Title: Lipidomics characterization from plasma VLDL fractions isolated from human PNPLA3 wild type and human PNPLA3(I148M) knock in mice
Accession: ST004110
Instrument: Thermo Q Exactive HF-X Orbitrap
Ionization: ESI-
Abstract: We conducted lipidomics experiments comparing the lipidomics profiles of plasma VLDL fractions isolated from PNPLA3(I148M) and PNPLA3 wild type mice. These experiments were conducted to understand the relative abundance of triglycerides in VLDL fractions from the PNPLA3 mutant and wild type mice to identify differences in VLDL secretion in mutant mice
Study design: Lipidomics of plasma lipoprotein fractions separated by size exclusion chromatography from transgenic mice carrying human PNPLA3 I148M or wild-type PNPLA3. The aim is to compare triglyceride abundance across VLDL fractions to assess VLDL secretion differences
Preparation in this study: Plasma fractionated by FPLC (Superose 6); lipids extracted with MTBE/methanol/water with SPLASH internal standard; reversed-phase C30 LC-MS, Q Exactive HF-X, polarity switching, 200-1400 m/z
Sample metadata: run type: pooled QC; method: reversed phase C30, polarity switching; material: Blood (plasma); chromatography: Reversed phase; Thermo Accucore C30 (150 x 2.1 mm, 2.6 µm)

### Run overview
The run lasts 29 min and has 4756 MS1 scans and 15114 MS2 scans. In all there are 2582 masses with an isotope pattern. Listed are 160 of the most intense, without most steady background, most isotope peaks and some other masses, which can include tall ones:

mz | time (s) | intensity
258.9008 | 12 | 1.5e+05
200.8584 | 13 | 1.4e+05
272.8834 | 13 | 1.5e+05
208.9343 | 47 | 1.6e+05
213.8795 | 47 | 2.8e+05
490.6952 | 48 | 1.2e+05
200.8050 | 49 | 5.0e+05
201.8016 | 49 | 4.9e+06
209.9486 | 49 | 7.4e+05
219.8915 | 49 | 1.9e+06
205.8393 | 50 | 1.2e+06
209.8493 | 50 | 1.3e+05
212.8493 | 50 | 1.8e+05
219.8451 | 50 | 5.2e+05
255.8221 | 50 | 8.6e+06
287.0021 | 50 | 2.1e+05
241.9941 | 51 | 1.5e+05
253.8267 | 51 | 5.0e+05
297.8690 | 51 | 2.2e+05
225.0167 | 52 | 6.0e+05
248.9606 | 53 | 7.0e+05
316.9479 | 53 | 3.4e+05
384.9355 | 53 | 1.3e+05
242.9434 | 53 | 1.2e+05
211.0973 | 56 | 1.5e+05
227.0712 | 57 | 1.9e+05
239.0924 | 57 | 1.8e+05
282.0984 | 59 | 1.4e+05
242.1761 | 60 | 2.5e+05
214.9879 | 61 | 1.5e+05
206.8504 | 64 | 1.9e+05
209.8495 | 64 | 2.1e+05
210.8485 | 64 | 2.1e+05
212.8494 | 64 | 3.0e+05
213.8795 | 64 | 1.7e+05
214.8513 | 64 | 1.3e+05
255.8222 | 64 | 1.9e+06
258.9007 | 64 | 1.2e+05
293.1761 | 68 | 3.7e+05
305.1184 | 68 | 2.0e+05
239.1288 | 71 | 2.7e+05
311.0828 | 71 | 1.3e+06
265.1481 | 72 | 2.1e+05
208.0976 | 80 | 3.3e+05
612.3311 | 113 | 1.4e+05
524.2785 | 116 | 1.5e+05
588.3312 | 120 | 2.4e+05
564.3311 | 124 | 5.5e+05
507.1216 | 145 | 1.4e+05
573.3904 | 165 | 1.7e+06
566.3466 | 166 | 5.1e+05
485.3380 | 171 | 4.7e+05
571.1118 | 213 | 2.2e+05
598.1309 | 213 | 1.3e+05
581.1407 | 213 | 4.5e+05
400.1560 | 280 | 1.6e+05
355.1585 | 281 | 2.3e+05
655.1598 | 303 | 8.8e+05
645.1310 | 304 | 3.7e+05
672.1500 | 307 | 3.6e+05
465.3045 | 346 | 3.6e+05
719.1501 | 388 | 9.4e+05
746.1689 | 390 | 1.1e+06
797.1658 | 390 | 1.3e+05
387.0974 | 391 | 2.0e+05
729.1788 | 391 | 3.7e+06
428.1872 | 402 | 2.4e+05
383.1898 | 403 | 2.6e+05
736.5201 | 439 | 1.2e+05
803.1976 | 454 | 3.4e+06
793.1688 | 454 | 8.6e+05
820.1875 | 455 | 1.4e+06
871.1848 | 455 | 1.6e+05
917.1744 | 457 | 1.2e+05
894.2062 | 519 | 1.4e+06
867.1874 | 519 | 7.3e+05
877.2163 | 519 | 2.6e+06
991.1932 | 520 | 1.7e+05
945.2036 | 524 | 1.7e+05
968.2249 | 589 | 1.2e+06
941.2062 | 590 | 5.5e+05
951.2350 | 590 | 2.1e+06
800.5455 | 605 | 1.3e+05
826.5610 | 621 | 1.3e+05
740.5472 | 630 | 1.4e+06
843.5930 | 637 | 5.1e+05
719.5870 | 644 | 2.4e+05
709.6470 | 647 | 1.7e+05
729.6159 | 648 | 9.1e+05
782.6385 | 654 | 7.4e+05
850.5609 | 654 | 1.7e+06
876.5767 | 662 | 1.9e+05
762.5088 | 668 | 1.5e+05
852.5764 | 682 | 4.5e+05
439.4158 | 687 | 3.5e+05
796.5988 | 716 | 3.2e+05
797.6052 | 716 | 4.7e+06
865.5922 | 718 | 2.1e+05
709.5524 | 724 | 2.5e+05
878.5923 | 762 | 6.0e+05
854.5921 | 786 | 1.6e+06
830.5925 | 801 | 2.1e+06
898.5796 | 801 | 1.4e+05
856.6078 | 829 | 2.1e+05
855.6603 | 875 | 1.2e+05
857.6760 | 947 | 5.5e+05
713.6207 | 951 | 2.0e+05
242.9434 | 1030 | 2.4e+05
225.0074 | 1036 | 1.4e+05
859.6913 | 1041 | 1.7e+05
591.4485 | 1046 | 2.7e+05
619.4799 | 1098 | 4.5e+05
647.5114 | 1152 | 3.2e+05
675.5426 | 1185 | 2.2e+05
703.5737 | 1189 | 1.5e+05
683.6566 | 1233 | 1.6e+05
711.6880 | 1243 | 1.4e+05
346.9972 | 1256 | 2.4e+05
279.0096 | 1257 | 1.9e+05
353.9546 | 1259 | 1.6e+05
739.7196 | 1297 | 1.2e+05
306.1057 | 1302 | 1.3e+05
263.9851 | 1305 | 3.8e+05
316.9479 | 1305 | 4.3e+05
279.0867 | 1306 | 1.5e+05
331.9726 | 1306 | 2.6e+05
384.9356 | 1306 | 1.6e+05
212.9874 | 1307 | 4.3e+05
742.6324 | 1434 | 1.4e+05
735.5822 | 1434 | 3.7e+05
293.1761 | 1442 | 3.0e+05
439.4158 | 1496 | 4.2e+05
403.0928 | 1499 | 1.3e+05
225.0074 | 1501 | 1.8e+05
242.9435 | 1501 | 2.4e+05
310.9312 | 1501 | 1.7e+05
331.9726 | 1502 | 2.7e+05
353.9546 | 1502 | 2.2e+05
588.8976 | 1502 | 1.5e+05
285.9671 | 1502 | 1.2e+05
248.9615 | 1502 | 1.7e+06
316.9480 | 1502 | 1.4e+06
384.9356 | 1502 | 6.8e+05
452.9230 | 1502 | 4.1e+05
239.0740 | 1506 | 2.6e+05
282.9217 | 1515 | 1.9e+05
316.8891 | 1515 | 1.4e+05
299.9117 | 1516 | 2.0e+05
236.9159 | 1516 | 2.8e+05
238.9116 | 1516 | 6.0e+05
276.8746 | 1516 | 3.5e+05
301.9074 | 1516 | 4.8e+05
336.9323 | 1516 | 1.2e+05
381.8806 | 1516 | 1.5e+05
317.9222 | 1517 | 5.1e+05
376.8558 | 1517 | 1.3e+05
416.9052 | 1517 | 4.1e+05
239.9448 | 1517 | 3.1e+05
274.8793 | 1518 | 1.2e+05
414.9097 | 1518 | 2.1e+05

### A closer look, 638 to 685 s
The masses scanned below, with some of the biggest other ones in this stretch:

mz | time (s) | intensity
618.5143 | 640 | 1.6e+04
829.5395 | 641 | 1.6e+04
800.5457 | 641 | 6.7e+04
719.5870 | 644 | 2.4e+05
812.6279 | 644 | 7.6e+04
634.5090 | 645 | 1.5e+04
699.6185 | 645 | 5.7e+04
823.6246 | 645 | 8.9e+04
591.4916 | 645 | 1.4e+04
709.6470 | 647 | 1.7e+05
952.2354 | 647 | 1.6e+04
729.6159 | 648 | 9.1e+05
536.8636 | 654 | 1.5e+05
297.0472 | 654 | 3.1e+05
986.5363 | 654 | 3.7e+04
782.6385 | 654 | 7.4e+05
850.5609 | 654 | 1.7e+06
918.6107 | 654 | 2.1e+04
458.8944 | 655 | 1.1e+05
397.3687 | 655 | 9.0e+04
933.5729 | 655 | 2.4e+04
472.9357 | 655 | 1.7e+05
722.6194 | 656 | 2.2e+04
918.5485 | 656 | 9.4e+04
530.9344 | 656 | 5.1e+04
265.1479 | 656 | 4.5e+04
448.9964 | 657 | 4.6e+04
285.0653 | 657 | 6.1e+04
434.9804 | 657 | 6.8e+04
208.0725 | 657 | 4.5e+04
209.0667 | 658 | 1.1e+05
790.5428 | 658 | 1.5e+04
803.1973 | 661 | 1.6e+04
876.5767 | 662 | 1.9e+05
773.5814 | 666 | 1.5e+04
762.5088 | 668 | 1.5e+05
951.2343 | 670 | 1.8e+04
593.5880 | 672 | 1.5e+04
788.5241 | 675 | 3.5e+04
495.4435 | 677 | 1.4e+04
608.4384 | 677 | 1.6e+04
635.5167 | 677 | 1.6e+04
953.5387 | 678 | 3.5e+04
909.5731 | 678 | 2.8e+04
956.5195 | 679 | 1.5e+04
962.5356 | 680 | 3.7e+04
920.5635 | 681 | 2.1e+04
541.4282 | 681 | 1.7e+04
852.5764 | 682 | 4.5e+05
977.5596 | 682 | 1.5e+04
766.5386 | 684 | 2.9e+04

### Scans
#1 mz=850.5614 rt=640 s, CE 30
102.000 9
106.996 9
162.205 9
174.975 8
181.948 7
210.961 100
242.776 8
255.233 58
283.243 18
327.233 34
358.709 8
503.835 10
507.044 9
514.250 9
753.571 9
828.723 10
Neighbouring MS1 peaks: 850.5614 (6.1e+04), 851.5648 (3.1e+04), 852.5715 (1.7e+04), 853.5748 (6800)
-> Best ion formula, uncertain: C47H81NO10P-. (p = 0.55).
Peak assignments: 283.243: C21H31-; 255.233: C16H31O2-

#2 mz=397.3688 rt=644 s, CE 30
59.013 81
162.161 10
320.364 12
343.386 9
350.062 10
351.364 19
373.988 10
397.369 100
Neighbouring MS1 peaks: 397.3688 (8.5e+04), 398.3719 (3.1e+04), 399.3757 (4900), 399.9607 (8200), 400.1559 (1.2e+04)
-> Best ion formula, uncertain: C25H49O3-. (p = 0.65).
Peak assignments: 397.369: C25H49O3- precursor; 351.364: C24H47O- (CH2O2 lost); 59.013: C2H3O2-

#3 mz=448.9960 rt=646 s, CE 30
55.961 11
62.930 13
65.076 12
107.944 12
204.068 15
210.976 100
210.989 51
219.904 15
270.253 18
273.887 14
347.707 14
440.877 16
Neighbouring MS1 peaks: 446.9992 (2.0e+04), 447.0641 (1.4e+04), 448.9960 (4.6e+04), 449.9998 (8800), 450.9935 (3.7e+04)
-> Likely inorganic or metal-containing ion. (p = 0.65)

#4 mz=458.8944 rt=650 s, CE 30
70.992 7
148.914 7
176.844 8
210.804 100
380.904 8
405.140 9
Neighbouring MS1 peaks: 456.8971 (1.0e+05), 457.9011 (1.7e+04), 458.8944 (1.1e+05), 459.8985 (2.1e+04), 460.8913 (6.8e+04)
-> Likely inorganic or metal-containing ion. (p = 0.65)

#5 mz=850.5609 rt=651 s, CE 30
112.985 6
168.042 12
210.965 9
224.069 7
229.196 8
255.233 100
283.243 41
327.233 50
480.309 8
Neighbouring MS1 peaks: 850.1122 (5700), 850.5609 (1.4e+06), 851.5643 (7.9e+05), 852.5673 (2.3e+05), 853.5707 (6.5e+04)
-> [M+HCOO]- of PC 38:6, C46H80NO8P. (p = 0.90).
Peak assignments: 480.309: C23H47NO7P-; 327.233: C22H31O2-; 283.243: C21H31-; 255.233: C16H31O2-; 229.196: C17H25-; 224.069: C7H15NO5P-; 210.965: C4H4O8P-; 168.042: C4H11NO4P-

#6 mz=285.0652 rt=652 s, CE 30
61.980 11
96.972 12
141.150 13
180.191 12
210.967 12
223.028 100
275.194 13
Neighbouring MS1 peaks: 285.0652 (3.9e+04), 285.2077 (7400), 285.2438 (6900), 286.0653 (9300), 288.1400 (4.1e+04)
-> Candidate ion formulas, none certain: C12H14ClN2O4- 0.40. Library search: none.

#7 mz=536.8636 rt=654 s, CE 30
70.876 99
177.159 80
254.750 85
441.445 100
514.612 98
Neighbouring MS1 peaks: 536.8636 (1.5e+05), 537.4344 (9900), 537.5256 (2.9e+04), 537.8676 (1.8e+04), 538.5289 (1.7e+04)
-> Likely inorganic or metal-containing ion. (p = 0.65)

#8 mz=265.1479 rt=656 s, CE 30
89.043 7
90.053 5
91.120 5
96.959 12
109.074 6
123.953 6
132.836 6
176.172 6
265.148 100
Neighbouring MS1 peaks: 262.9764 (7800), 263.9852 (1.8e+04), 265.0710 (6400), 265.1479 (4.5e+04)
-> Best ion formula, uncertain: C12H25O4S-.

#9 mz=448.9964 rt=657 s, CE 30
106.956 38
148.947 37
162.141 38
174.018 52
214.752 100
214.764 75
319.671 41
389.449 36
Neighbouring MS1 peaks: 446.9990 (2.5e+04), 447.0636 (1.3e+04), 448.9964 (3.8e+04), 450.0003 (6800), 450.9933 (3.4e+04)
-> Likely inorganic or metal-containing ion. (p = 0.65)

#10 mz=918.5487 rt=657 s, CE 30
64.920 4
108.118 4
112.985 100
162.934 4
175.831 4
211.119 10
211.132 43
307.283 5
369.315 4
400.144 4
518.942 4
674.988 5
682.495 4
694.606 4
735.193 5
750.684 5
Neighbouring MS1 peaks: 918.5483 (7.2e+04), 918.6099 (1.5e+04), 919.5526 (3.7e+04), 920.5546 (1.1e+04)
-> Comes out with scan 5, and the two masses fit one molecule, C46H80NO8P, as [M+HCOO]- there and [M+HCOO+HCOONa]- here. The ion is then C48H82NNaO12P-.
Peak assignments: 682.495: C42H69NO4P-; 211.132: C10H20NaO3-; 112.985: C2H2NaO4-

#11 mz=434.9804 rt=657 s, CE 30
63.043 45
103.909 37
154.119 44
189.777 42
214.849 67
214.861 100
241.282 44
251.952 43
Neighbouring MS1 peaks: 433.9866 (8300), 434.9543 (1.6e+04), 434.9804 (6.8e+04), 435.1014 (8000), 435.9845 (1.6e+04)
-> Likely inorganic or metal-containing ion. (p = 0.65)

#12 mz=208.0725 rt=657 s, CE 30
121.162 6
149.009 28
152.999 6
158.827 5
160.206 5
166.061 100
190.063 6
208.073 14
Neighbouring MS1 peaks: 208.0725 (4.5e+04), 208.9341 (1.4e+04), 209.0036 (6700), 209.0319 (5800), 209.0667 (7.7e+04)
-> Losses from the precursor: C2H2O to 166.061. Candidate ion formulas, none certain: C9H10N3O3- 0.57. The first would be C9H11N3O3 as [M-H]-. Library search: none.

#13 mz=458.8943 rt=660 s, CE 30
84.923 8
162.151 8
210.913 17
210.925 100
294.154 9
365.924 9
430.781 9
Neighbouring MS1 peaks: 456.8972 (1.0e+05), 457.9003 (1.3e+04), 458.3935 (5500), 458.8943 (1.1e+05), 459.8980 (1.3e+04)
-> Likely inorganic or metal-containing ion. (p = 0.65)

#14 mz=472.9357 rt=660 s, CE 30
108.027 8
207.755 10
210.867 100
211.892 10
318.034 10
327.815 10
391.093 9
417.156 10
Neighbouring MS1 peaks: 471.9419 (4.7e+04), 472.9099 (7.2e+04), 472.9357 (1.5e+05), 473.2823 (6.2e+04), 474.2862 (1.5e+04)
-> Likely inorganic or metal-containing ion. (p = 0.65)

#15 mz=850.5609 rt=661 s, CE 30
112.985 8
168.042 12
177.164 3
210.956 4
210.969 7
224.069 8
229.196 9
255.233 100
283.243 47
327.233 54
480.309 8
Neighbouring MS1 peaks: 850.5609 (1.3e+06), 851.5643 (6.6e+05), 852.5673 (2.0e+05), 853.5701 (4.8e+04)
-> Likely the lipid PC 38:6 (C46H80NO8P, [M+HCOO]-). (p = 0.90).
Peak assignments: 480.309: C23H47NO7P-; 327.233: C22H31O2-; 283.243: C21H31-; 255.233: C16H31O2-; 229.196: C17H25-; 224.069: C7H15NO5P-; 168.042: C4H11NO4P-

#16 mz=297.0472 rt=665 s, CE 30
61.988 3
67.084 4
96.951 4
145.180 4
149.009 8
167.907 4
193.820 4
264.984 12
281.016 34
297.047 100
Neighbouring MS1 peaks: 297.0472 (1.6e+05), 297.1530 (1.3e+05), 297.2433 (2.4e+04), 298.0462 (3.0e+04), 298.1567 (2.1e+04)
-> Likely inorganic or metal-containing ion. This scan alone may not settle the call. (p = 0.78) The spectrum may be mixed.

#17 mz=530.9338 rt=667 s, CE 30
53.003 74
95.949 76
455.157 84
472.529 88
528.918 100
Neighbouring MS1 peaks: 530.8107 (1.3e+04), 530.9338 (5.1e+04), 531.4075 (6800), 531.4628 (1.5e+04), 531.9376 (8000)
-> Likely inorganic or metal-containing ion. (p = 0.65)

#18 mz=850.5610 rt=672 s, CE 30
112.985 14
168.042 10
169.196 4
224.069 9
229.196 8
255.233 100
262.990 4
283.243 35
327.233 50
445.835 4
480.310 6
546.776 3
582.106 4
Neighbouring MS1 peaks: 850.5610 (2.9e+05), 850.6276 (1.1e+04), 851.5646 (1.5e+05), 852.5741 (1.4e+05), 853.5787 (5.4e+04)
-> Likely the lipid PC 38:6 (C46H80NO8P, [M+HCOO]-). (p = 0.89).
Peak assignments: 327.233: C22H31O2-; 283.243: C21H31-; 255.233: C16H31O2-; 229.196: C17H25-; 224.069: C7H15NO5P-; 168.042: C4H11NO4P-

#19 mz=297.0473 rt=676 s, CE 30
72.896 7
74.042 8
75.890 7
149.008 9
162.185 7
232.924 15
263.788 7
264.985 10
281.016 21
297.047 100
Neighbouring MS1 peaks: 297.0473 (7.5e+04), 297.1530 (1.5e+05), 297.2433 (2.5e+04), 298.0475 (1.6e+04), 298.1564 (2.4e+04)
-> Likely inorganic or metal-containing ion. This scan alone may not settle the call. (p = 0.76) The spectrum may be mixed.

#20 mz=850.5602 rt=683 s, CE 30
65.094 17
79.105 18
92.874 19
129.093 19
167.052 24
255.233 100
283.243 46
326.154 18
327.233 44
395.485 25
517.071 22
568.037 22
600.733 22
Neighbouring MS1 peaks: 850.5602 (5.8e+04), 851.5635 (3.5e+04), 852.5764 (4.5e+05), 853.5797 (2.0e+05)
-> Ion C47H81NO10P-, likely [M+HCOO]- of C46H80NO8P; structure open. This scan alone may not settle the call. (p = 0.86).
Peak assignments: 327.233: C22H31O2-; 326.154: C23H20NO-; 283.243: C21H31-; 255.233: C16H31O2-

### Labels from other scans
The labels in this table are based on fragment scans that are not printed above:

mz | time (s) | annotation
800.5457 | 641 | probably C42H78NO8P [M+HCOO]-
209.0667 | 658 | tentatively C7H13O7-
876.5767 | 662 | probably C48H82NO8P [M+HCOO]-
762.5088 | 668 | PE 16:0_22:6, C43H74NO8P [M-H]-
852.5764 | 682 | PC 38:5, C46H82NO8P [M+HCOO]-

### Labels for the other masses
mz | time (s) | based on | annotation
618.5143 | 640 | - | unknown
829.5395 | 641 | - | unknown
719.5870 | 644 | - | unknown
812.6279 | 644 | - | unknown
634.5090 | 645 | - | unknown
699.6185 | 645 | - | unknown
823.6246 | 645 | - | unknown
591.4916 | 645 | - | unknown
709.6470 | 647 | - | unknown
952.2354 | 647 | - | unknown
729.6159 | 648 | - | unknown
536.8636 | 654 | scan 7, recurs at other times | probably an inorganic or metal-containing ion (perhaps background, or a peak's tail)
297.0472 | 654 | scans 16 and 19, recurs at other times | probably an inorganic or metal-containing ion (perhaps background, or a peak's tail)
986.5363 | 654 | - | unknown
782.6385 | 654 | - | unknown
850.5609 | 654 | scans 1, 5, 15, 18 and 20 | PC 38:6, C46H80NO8P [M+HCOO]-
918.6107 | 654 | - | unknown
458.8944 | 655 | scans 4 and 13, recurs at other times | probably an inorganic or metal-containing ion (perhaps background, or a peak's tail)
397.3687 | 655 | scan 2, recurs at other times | tentatively C25H49O3- (perhaps background, or a peak's tail)
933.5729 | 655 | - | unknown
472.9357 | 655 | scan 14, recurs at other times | probably an inorganic or metal-containing ion (perhaps background, or a peak's tail)
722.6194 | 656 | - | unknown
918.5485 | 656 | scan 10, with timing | probably [M+HCOO+HCOONa]- of the molecule that gives 850.5609 (PC 38:6)
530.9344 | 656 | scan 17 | probably an inorganic or metal-containing ion
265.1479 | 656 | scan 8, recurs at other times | tentatively C12H25O4S- (perhaps background, or a peak's tail)
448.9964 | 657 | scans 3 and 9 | probably an inorganic or metal-containing ion
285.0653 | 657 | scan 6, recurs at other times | unknown (perhaps background, or a peak's tail)
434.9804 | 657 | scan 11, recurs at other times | probably an inorganic or metal-containing ion (perhaps background, or a peak's tail)
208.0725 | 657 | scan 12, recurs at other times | unknown (perhaps background, or a peak's tail)
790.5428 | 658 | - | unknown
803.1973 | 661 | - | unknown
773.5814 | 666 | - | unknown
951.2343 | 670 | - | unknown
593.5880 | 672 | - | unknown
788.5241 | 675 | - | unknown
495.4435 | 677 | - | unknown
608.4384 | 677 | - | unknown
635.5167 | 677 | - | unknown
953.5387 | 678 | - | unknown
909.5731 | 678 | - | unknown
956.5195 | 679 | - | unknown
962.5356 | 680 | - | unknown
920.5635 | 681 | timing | probably [M+HCOO+HCOONa]- of the molecule that gives 852.5764 (PC 38:5)
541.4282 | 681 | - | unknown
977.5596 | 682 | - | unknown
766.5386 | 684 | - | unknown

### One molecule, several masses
- At 654 s, 2 masses probably come from one molecule, PC 38:6 (C46H80NO8P): 850.5609 [M+HCOO]- and 918.5485 [M+HCOO+HCOONa]-.
- At 682 s, 2 masses probably come from one molecule, PC 38:5 (C46H82NO8P): 852.5764 [M+HCOO]- and 920.5635 [M+HCOO+HCOONa]-.